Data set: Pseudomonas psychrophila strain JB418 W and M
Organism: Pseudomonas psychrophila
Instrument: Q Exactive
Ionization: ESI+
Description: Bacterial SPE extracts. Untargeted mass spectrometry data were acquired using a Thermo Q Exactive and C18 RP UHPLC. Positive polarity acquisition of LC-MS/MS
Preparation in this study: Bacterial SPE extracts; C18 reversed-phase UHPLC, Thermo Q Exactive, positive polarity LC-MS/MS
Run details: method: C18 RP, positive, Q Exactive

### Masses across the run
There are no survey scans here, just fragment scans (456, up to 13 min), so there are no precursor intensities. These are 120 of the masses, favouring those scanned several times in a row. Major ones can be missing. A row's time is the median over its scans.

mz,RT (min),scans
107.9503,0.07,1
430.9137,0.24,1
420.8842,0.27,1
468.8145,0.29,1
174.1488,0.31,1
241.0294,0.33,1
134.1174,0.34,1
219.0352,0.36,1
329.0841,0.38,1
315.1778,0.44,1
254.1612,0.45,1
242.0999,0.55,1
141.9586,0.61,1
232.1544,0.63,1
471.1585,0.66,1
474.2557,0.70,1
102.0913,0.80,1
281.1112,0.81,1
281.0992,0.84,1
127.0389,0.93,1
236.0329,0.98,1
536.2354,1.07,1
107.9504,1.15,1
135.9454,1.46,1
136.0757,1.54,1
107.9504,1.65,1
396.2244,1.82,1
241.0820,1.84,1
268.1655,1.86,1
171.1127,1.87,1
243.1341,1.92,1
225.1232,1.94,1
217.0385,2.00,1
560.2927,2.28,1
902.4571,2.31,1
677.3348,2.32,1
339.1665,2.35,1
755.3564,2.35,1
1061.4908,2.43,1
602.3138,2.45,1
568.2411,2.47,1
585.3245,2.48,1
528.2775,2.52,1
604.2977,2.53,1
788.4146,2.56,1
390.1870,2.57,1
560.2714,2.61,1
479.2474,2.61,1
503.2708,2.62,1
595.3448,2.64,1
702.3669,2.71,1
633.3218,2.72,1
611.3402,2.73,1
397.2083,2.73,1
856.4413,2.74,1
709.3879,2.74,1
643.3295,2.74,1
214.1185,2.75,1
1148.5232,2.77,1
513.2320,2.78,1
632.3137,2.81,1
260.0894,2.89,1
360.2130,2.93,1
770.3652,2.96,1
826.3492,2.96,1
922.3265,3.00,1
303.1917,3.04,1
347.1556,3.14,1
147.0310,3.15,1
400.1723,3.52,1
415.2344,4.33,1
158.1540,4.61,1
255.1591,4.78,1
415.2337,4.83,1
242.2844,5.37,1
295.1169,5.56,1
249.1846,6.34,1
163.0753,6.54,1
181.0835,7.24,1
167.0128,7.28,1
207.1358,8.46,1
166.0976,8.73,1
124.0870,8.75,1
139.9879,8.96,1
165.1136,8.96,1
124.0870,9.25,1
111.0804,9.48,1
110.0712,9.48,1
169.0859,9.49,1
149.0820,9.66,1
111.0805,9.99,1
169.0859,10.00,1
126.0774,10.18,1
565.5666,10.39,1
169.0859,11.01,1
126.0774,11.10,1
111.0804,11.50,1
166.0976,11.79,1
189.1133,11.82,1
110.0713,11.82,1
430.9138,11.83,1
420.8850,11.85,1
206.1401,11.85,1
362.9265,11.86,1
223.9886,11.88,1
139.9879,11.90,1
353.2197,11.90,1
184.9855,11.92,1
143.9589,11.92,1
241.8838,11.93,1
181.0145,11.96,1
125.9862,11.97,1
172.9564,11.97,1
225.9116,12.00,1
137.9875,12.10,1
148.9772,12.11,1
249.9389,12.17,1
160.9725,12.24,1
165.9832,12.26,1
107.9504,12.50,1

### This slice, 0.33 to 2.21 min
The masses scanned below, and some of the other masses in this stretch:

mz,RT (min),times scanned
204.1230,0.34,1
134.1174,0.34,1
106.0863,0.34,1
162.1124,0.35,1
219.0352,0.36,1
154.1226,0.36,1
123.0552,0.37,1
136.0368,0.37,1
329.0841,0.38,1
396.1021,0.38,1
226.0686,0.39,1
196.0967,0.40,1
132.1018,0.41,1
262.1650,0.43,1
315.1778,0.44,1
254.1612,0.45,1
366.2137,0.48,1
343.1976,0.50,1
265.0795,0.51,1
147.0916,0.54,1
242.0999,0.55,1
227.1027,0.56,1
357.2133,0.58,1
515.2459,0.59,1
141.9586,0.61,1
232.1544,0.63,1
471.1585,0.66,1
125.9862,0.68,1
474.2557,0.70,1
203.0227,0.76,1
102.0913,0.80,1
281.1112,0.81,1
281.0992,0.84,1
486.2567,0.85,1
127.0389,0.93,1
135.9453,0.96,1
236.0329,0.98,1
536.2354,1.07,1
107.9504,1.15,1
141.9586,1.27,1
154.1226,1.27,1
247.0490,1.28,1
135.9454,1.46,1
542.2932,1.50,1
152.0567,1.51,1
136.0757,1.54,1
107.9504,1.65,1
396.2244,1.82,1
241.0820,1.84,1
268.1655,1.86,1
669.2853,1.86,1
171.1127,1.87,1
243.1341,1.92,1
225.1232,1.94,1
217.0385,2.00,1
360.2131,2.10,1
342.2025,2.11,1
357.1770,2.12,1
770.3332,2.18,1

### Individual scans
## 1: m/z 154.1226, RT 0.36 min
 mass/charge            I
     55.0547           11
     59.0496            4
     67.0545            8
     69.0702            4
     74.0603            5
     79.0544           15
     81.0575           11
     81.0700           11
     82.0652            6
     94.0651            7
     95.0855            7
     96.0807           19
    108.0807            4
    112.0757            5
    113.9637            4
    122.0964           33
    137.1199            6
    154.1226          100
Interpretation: Ion formula C9H16NO+; adduct and structure open.
Fragment ions: 154.1226 = C9H16NO+ (precursor); 122.0964 = C8H12N+; 112.0757 = C6H10NO+; 108.0807 = C7H10N+; 96.0807 = C6H10N+; 95.0855 = C7H11+; 94.0651 = C6H8N+; 82.0652 = C5H8N+; 81.0700 = C6H9+; 79.0544 = C6H7+; 74.0603 = C3H8NO+; 69.0702 = C5H9+; 67.0545 = C5H7+; 59.0496 = C3H7O+; 55.0547 = C4H7+

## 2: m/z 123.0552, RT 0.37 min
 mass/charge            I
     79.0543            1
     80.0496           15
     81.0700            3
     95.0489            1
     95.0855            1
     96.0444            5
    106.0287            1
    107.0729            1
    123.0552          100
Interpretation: C6H6N2O, seen as [M+H]+; assigned to Nicotinamide, NC(=O)c1cccnc1. Likely class: Pyridines and derivatives.
Fragment ions: 123.0552 = C6H7N2O+ (precursor); 106.0287 = C6H4NO+; 96.0444 = C5H6NO+; 80.0496 = C5H6N+
Structure candidates for C6H6N2O [M+H]+, most likely first: Nicotinamide, NC(=O)c1cccnc1 (93%); something else (7%)

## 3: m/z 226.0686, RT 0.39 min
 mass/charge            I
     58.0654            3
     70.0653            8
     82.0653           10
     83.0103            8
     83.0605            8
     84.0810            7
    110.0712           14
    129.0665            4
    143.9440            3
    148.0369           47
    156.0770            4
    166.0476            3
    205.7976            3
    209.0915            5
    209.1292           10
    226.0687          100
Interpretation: Ion formula C8H13NNaO5+; adduct and structure open. Another ion of the same compound would help confirm this.
Fragment ions: 226.0687 = C8H13NNaO5+ (precursor); 166.0476 = C6H9NNaO3+; 148.0369 = C6H7NNaO2+; 84.0810 = C5H10N+; 83.0103 = C2H4NaO2+; 82.0653 = C5H8N+; 70.0653 = C4H8N+; 58.0654 = C3H8N+

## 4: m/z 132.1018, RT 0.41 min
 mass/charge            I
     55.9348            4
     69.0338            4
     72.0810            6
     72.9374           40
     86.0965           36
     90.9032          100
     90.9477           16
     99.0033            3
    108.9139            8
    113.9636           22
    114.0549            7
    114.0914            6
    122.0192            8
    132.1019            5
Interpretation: Ion formula C6H14NO2+; adduct and structure open. A better scan would help confirm this. Some main peaks are unassigned, so the spectrum may be mixed.

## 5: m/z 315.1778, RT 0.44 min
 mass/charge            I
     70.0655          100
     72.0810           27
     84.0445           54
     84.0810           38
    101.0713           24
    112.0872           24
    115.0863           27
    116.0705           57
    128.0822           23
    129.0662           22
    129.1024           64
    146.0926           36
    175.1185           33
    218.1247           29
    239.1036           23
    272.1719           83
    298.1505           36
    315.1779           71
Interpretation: Precursor loses NH3 to 298.1505, HNCO to 272.1719. Candidate ion formulas, none certain: C12H23N6O4+, score 0.80. Top candidate: [M+H]+ of C12H22N6O4. Assuming C12H23N6O4+: fragment formulas: 298.1505 C12H20N5O4+, 272.1719 C11H22N5O3+, 218.1247 C7H16N5O3+, 175.1185 C6H15N4O2+, 146.0926 C5H12N3O2+, 129.1024 C6H13N2O+, 129.0662 C5H9N2O2+, 128.0822 C5H10N3O+, 116.0705 C5H10NO2+, 115.0863 C5H11N2O+, 112.0872 C5H10N3+, 101.0713 C4H9N2O+, 84.0810 C5H10N+, 84.0445 C4H6NO+, 72.0810 C4H10N+, 70.0655 C4H8N+. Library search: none.

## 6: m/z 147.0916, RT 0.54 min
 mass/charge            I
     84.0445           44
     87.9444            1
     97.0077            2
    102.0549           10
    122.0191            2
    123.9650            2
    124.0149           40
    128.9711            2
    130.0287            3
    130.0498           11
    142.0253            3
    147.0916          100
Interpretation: Formula: undetermined. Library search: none.

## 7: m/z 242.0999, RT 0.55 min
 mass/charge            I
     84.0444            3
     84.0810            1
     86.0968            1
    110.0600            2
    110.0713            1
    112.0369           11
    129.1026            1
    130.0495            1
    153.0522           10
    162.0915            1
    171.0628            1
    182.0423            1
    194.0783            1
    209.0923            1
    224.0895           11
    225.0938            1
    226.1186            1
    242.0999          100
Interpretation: [M+Na]+ of C9H17NO5. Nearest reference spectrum pantothenic acid, CC(C)(CO)C(O)C(=O)NCCC(=O)O; the fit is partial, so an isomer is as likely. Belongs to Organic oxygen compounds > Organooxygen compounds.
Fragment ions: 242.0999 = C9H17NNaO5+ (precursor); 224.0895 = C9H15NNaO4+; 194.0783 = C8H13NNaO3+; 171.0628 = C6H12NaO4+; 153.0522 = C6H10NaO3+; 112.0369 = C3H7NNaO2+

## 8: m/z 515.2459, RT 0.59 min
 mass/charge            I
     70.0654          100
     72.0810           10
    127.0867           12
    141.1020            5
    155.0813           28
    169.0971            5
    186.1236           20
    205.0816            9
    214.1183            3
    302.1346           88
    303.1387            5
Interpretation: Likely formula C21H34N6O9 ([M+H]+, ion C21H35N6O9+).
Fragment ions: 302.1346 = C12H20N3O6+; 205.0816 = C7H13N2O5+; 186.1236 = C8H16N3O2+; 169.0971 = C8H13N2O2+; 155.0813 = C7H11N2O2+; 141.1020 = C7H13N2O+; 127.0867 = C6H11N2O+; 72.0810 = C4H10N+; 70.0654 = C4H8N+
Structure candidates for C21H34N6O9 [M+H]+, most likely first: CC(C)C(NC(=O)C(N)CC(N)=O)C(=O)N1CCCC1C(=O)NCC(=O)NC(CCC(=O)O)C(=O)O (in silico) (21%); something else (79%)

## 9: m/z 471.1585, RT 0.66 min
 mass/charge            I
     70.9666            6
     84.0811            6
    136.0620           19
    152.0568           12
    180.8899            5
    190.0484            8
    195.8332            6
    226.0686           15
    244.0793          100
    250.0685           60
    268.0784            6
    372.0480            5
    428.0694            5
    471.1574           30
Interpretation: Likely formula C18H28N2O11 ([M+Na]+, ion C18H28N2NaO11+). Likely class: Organooxygen compounds.
Fragment ions: 471.1574 = C18H28N2NaO11+ (precursor); 268.0784 = C10H15NNaO6+; 250.0685 = C10H13NNaO5+; 244.0793 = C8H15NNaO6+; 226.0686 = C8H13NNaO5+; 190.0484 = C8H9NNaO3+; 84.0811 = C5H10N+

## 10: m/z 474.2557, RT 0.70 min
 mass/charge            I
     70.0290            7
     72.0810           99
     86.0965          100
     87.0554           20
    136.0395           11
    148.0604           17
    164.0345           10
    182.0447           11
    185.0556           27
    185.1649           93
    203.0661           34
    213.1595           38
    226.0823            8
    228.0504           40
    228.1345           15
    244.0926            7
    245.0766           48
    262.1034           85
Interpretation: Likely formula C20H35N5O8 ([M+H]+, ion C20H36N5O8+).
Fragment ions: 262.1034 = C9H16N3O6+; 245.0766 = C9H13N2O6+; 244.0926 = C9H14N3O5+; 228.1345 = C10H18N3O3+; 228.0504 = C9H10NO6+; 226.0823 = C9H12N3O4+; 213.1595 = C11H21N2O2+; 203.0661 = C7H11N2O5+; 185.1649 = C10H21N2O+; 185.0556 = C7H9N2O4+; 182.0447 = C8H8NO4+; 164.0345 = C8H6NO3+; 148.0604 = C5H10NO4+; 136.0395 = C7H6NO2+; 87.0554 = C3H7N2O+; 86.0965 = C5H12N+; 72.0810 = C4H10N+; 70.0290 = C3H4NO+
Structure candidates for C20H35N5O8 [M+H]+, most likely first: CC(C)CC(NC(=O)C(N)C(C)C)C(=O)NC(CC(N)=O)C(=O)NC(CCC(=O)O)C(=O)O (in silico) (13%); something else (87%)

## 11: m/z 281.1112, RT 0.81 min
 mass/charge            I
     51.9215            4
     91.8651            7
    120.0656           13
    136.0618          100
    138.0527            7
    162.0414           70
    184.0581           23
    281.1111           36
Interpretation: By mass alone: 162.0414 C6H4N5O+, 136.0618 C5H6N5+, 120.0656 C4H10NO3+. Formula: undetermined. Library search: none.

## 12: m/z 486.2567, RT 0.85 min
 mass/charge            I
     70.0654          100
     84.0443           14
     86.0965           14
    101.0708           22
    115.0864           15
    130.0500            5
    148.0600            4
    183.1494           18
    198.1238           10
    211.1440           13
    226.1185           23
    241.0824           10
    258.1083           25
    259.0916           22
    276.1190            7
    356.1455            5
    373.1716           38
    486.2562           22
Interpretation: Likely formula C21H35N5O8 ([M+H]+, ion C21H36N5O8+). Likely class: Polypeptides.
Fragment ions: 486.2562 = C21H36N5O8+ (precursor); 373.1716 = C15H25N4O7+; 356.1455 = C15H22N3O7+; 276.1190 = C10H18N3O6+; 258.1083 = C10H16N3O5+; 241.0824 = C10H13N2O5+; 226.1185 = C10H16N3O3+; 211.1440 = C11H19N2O2+; 198.1238 = C9H16N3O2+; 183.1494 = C10H19N2O+; 130.0500 = C5H8NO3+; 115.0864 = C5H11N2O+; 101.0708 = C4H9N2O+; 86.0965 = C5H12N+; 84.0443 = C4H6NO+; 70.0654 = C4H8N+
Structure candidates for C21H35N5O8 [M+H]+, most likely first: CCC(C)C(N)C(=O)N1CCCC1C(=O)NC(CCC(N)=O)C(=O)NC(CCC(=O)O)C(=O)O (in silico) (7%); CC(C)CC(N)C(=O)N1CCCC1C(=O)NC(CCC(N)=O)C(=O)NC(CCC(=O)O)C(=O)O (in silico) (3%); something else (90%)

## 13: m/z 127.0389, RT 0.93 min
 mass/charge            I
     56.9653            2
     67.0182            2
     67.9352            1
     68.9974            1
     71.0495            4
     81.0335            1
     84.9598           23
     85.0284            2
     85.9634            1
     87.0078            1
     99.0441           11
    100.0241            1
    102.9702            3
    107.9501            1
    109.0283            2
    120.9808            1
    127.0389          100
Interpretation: Ion formula C6H7O3+; adduct and structure open.

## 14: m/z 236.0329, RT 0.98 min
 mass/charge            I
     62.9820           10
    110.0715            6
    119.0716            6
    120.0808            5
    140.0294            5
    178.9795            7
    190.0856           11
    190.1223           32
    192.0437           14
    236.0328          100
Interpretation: Precursor loses CO2 to 192.0437. By mass alone: 110.0715 C5H8N3+. Formula: undetermined. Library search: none.

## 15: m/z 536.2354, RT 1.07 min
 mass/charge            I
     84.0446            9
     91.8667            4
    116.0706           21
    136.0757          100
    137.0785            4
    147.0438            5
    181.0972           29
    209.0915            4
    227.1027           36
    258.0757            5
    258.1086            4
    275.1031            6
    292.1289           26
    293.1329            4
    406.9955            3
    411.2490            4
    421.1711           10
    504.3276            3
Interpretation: Likely formula C24H33N5O9 ([M+H]+, ion C24H34N5O9+).
Fragment ions: 421.1711 = C19H25N4O7+; 292.1289 = C14H18N3O4+; 275.1031 = C14H15N2O4+; 258.1086 = C10H16N3O5+; 258.0757 = C14H12NO4+; 227.1027 = C10H15N2O4+; 181.0972 = C9H13N2O2+; 147.0438 = C9H7O2+; 136.0757 = C8H10NO+; 116.0706 = C5H10NO2+; 84.0446 = C4H6NO+
Structure candidates for C24H33N5O9 [M+H]+, most likely first: NC(=O)CCC(NC(=O)C(N)Cc1ccc(O)cc1)C(=O)NC(CCC(=O)O)C(=O)N1CCCC1C(=O)O (in silico) (23%); something else (77%)

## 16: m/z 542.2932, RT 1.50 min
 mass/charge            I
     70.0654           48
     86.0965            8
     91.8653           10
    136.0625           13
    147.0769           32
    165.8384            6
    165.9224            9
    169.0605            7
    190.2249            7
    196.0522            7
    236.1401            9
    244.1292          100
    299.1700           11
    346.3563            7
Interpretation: Likely formula C23H39N7O8 ([M+H]+, ion C23H40N7O8+). Likely class: Polypeptides.
Fragment ions: 299.1700 = C12H27O8+; 244.1292 = C10H18N3O4+; 236.1401 = C12H18N3O2+; 169.0605 = C7H9N2O3+; 147.0769 = C5H11N2O3+; 136.0625 = C5H6N5+; 86.0965 = C5H12N+; 70.0654 = C4H8N+
Structure candidates for C23H39N7O8 [M+H]+, most likely first: CC(C)CC(NC(=O)CNC(=O)C(N)CCC(N)=O)C(=O)N1CCCC1C(=O)NC(CCC(N)=O)C(=O)O (in silico) (10%); CCC(C)C(NC(=O)CNC(=O)C(N)CCC(N)=O)C(=O)N1CCCC1C(=O)NC(CCC(N)=O)C(=O)O (in silico) (3%); something else (87%)

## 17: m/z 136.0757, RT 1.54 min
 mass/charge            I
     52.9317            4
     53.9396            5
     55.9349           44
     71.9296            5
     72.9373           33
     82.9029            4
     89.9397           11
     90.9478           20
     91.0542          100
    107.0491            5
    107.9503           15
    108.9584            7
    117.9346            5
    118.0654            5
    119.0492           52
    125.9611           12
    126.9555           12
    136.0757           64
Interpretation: Ion formula C8H10NO+; adduct and structure open.
Fragment ions: 136.0757 = C8H10NO+ (precursor); 119.0492 = C8H7O+; 118.0654 = C8H8N+; 107.0491 = C7H7O+; 91.0542 = C7H7+

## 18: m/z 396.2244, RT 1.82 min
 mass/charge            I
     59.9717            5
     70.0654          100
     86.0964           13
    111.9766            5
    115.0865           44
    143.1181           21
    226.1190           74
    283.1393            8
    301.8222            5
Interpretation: Ion formula probably C18H30N5O5+.
Fragment ions: 283.1393 = C12H19N4O4+; 226.1190 = C10H16N3O3+; 143.1181 = C7H15N2O+; 115.0865 = C5H11N2O+; 86.0964 = C5H12N+; 70.0654 = C4H8N+
Structure candidates for C18H29N5O5 [M+H]+, most likely first: CC(C)C(NC(=O)C1CCCN1C(=O)CNC=O)C(=O)N1CCCC1C(N)=O (in silico) (7%); CCC1NC(=O)C(C)(C)NC(=O)C(CCC(N)=O)NC(=O)C2CCCN2C1=O (in silico) (5%); something else (88%)

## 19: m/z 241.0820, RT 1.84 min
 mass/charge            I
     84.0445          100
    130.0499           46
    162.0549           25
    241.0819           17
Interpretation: Ion formula C10H13N2O5+; adduct and structure open. Likely class: Carboxylic acids and derivatives.
Fragment ions: 241.0819 = C10H13N2O5+ (precursor); 162.0549 = C9H8NO2+; 130.0499 = C5H8NO3+; 84.0445 = C4H6NO+
Structure candidates for C10H14N2O6 [M+H-H2O]+, most likely first: PyroGlu-Glu, O=C(O)CCC(NC(=O)C1CCC(=O)N1)C(=O)O (21%); O=C(O)CCC1N=C(O)C(CCC(=O)O)N=C1O (4%); NC(CCC(=O)O)C(=O)N1C(=O)CCC1C(=O)O (in silico) (3%); something else (72%)

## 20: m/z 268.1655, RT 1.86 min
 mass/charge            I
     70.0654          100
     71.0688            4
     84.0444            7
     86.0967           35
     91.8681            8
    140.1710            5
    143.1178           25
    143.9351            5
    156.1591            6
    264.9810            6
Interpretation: Likely formula C13H21N3O3 ([M+H]+, ion C13H22N3O3+). Likely class: Carboxylic acids and derivatives.
Fragment ions: 143.1178 = C7H15N2O+; 86.0967 = C5H12N+; 84.0444 = C4H6NO+; 70.0654 = C4H8N+

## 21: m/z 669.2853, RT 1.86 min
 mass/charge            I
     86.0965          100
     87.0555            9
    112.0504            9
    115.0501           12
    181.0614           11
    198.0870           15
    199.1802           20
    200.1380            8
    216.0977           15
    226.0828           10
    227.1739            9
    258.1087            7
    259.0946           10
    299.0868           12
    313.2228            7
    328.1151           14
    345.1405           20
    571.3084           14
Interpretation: [M+H]+ of C25H45N6O13P; a weak lead is Alphostatin, CCC(C)C(N)C(=O)NC(C(=O)NC(COP(=O)(O)O)C(=O)NC(CCC(N)=O)C(=O)NC(CCC(=O)O)C(=O)O)C(C)CC or something close to it. Likely class: Carboxylic acids and derivatives.
Fragment ions: 571.3084 = C25H43N6O9+; 313.2228 = C15H29N4O3+; 258.1087 = C10H16N3O5+; 226.0828 = C9H12N3O4+; 216.0977 = C8H14N3O4+; 199.1802 = C11H23N2O+; 198.0870 = C8H12N3O3+; 181.0614 = C8H9N2O3+; 115.0501 = C4H7N2O2+; 112.0504 = C4H6N3O+; 87.0555 = C3H7N2O+; 86.0965 = C5H12N+
Structure candidates for C25H45N6O13P [M+H]+, most likely first: Alphostatin, CCC(C)C(N)C(=O)NC(C(=O)NC(COP(=O)(O)O)C(=O)NC(CCC(N)=O)C(=O)NC(CCC(=O)O)C(=O)O)C(C)CC (28%); CCC(C)C(N)C(=O)NC(C(=O)OC(=O)C(CCC(=O)OP(=O)(O)O)NC(=O)C(CCC(N)=O)NC(=O)C(N)CO)C(C)CC (21%); something else (51%)

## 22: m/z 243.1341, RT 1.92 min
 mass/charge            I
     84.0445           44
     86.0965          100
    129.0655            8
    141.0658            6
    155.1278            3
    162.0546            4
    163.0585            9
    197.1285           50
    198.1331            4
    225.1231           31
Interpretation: Likely formula C11H18N2O4 ([M+H]+, ion C11H19N2O4+). Likely class: Carboxylic acids and derivatives.
Fragment ions: 225.1231 = C11H17N2O3+; 197.1285 = C10H17N2O2+; 162.0546 = C9H8NO2+; 141.0658 = C6H9N2O2+; 129.0655 = C5H9N2O2+; 86.0965 = C5H12N+; 84.0445 = C4H6NO+
Structure candidates for C11H18N2O4 [M+H]+, most likely first: 3-(5-butan-2-yl-3,6-dioxopiperazin-2-yl)propanoic acid, CCC(C)C1NC(=O)C(CCC(=O)O)NC1=O (4%); PyroglutamylIsoleucine, CCC(C)C(NC(=O)C1CCC(=O)N1)C(=O)O (4%); Pyroglutamylleucine, CC(C)CC(NC(=O)C1CCC(=O)N1)C(=O)O (4%); something else (88%)

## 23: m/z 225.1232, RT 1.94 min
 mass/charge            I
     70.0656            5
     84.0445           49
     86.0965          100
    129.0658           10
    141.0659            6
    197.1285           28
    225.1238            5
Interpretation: Elutes with scan 22, and the two masses fit one molecule, C11H18N2O4, as [M+H]+ there and [M+H-H2O]+ here. So this ion is probably C11H17N2O3+.
Fragment ions: 225.1238 = C11H17N2O3+ (precursor); 197.1285 = C10H17N2O2+; 141.0659 = C6H9N2O2+; 129.0658 = C5H9N2O2+; 86.0965 = C5H12N+; 84.0445 = C4H6NO+; 70.0656 = C4H8N+
Structure candidates, most likely first: Pyroglutamylleucine, CC(C)CC(NC(=O)C1CCC(=O)N1)C(=O)O as [M+H-H2O]+ (14%); CC(C)CC1NC(=O)C(CCC(=O)O)NC1=O as [M+H-H2O]+ (13%); CC(C)CC1NC(=O)C2CC(=O)CN2C1=O as [M+H]+ (in silico) (3%); something else (70%)

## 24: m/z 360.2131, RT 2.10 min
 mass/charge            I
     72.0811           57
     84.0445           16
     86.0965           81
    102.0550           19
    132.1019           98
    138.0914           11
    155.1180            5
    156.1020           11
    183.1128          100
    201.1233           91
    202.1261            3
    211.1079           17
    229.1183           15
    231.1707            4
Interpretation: [M+H]+ of C16H29N3O6; a weak lead is Glu-Val-Leu, CC(C)CC(NC(=O)C(NC(=O)C(N)CCC(=O)O)C(C)C)C(=O)O or something close to it. Likely class: Carboxylic acids and derivatives.
Fragment ions: 229.1183 = C10H17N2O4+; 211.1079 = C10H15N2O3+; 201.1233 = C9H17N2O3+; 183.1128 = C9H15N2O2+; 156.1020 = C8H14NO2+; 155.1180 = C8H15N2O+; 138.0914 = C8H12NO+; 132.1019 = C6H14NO2+; 102.0550 = C4H8NO2+; 86.0965 = C5H12N+; 84.0445 = C4H6NO+; 72.0811 = C4H10N+
Structure candidates for C16H29N3O6 [M+H]+, most likely first: Glu-Val-Leu, CC(C)CC(NC(=O)C(NC(=O)C(N)CCC(=O)O)C(C)C)C(=O)O (36%); Glu-Val-Ile, CCC(C)C(NC(=O)C(NC(=O)C(N)CCC(=O)O)C(C)C)C(=O)O (5%); something else (59%)

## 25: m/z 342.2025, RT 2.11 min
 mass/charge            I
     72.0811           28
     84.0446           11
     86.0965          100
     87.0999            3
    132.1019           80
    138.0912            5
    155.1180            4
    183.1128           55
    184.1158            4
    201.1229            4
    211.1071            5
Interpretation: Appears at about the same time as scan 24, and together they fit one molecule, C16H29N3O6, as [M+H]+ there and [M+H-H2O]+ here. The ion is then C16H28N3O5+.
Fragment ions: 211.1071 = C10H15N2O3+; 201.1229 = C9H17N2O3+; 183.1128 = C9H15N2O2+; 138.0912 = C8H12NO+; 132.1019 = C6H14NO2+; 86.0965 = C5H12N+; 84.0446 = C4H6NO+; 72.0811 = C4H10N+
Structure candidates for C16H27N3O5 [M+H]+, most likely first: CC(C)CC(NC(=O)C(NC(=O)C1CCC(=O)N1)C(C)C)C(=O)O (in silico) (9%); CCC(C)C(NC(=O)C(NC(=O)C1CCC(=O)N1)C(C)C)C(=O)O (in silico) (4%); something else (87%)

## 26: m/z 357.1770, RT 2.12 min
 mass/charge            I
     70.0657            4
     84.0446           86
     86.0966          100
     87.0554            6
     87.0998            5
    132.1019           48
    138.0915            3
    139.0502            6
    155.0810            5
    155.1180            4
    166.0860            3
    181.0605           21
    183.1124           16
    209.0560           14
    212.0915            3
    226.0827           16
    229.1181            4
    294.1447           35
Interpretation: Likely formula C15H24N4O6 ([M+H]+, ion C15H25N4O6+).
Fragment ions: 294.1447 = C14H20N3O4+; 226.0827 = C9H12N3O4+; 209.0560 = C9H9N2O4+; 183.1124 = C9H15N2O2+; 181.0605 = C8H9N2O3+; 155.0810 = C7H11N2O2+; 139.0502 = C6H7N2O2+; 132.1019 = C6H14NO2+; 87.0554 = C3H7N2O+; 86.0966 = C5H12N+; 84.0446 = C4H6NO+

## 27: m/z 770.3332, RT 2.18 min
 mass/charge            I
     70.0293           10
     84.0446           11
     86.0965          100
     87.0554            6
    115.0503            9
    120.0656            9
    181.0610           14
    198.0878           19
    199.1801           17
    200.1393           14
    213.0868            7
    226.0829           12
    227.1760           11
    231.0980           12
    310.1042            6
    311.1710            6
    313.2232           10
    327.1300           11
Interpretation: Likely formula C29H52N7O15P ([M+H]+, ion C29H53N7O15P+).
Fragment ions: 313.2232 = C15H29N4O3+; 227.1760 = C12H23N2O2+; 199.1801 = C11H23N2O+; 198.0878 = C8H12N3O3+; 181.0610 = C8H9N2O3+; 120.0656 = C4H10NO3+; 115.0503 = C4H7N2O2+; 87.0554 = C3H7N2O+; 86.0965 = C5H12N+; 84.0446 = C4H6NO+; 70.0293 = C3H4NO+

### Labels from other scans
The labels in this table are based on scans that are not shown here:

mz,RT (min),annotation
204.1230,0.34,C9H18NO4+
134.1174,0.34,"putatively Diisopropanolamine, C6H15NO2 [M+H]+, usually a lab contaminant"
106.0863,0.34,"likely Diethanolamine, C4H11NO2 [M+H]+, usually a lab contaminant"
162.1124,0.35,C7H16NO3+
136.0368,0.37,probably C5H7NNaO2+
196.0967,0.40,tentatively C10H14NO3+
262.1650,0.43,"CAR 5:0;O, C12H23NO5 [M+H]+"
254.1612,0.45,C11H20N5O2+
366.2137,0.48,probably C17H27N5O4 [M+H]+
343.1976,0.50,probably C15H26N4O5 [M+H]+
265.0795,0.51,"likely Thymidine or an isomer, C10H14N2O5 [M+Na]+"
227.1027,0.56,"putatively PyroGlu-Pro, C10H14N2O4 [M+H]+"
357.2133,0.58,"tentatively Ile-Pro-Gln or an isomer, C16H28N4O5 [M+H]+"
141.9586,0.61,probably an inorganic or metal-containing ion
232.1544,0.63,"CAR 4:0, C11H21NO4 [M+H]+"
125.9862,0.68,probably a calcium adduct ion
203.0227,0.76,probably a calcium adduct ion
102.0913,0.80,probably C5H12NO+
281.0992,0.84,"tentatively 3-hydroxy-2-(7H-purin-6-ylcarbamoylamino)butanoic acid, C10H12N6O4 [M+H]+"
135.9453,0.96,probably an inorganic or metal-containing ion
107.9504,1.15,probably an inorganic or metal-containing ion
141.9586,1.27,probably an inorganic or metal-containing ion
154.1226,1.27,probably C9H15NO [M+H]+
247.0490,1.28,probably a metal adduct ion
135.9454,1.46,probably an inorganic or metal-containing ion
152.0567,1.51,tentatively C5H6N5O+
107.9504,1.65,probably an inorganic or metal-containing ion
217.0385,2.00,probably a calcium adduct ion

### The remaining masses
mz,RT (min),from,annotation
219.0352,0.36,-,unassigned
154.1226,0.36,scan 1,C9H16NO+
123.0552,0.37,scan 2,"Nicotinamide, C6H6N2O [M+H]+"
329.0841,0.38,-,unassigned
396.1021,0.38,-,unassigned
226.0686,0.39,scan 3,probably C8H13NNaO5+
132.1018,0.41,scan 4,probably C6H14NO2+ (the spectrum may be mixed)
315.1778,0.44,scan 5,unassigned
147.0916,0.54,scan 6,unassigned
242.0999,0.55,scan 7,"tentatively pantothenic acid or an isomer, C9H17NO5 [M+Na]+"
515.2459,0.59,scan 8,probably C21H34N6O9 [M+H]+
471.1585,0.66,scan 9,probably C18H28N2O11 [M+Na]+
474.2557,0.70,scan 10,probably C20H35N5O8 [M+H]+
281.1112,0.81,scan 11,unassigned
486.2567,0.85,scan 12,probably C21H35N5O8 [M+H]+
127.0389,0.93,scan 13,probably C6H7O3+
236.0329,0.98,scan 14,unassigned
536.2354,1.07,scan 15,probably C24H33N5O9 [M+H]+
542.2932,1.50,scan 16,probably C23H39N7O8 [M+H]+
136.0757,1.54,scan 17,C8H10NO+
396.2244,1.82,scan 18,tentatively C18H30N5O5+
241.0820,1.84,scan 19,C10H13N2O5+
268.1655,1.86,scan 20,probably C13H21N3O3 [M+H]+
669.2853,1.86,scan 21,"tentatively Alphostatin or an isomer, C25H45N6O13P [M+H]+"
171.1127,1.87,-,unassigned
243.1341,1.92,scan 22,probably C11H18N2O4 [M+H]+
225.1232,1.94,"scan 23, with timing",probably [M+H-H2O]+ of the molecule that gives 243.1341 (C11H18N2O4)
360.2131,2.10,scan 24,"tentatively Glu-Val-Leu or an isomer, C16H29N3O6 [M+H]+"
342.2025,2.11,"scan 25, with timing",probably [M+H-H2O]+ of the molecule that gives 360.2131 (tentatively Glu-Val-Leu or an isomer)
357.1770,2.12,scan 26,probably C15H24N4O6 [M+H]+
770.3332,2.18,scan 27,probably C29H52N7O15P [M+H]+

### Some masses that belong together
- At 1.92 min, 2 masses probably come from one molecule, C11H18N2O4: 243.1341 [M+H]+ and 225.1232 [M+H-H2O]+.
- At 2.10 min, 2 masses probably come from one molecule, tentatively Glu-Val-Leu or an isomer (C16H29N3O6): 360.2131 [M+H]+ and 342.2025 [M+H-H2O]+.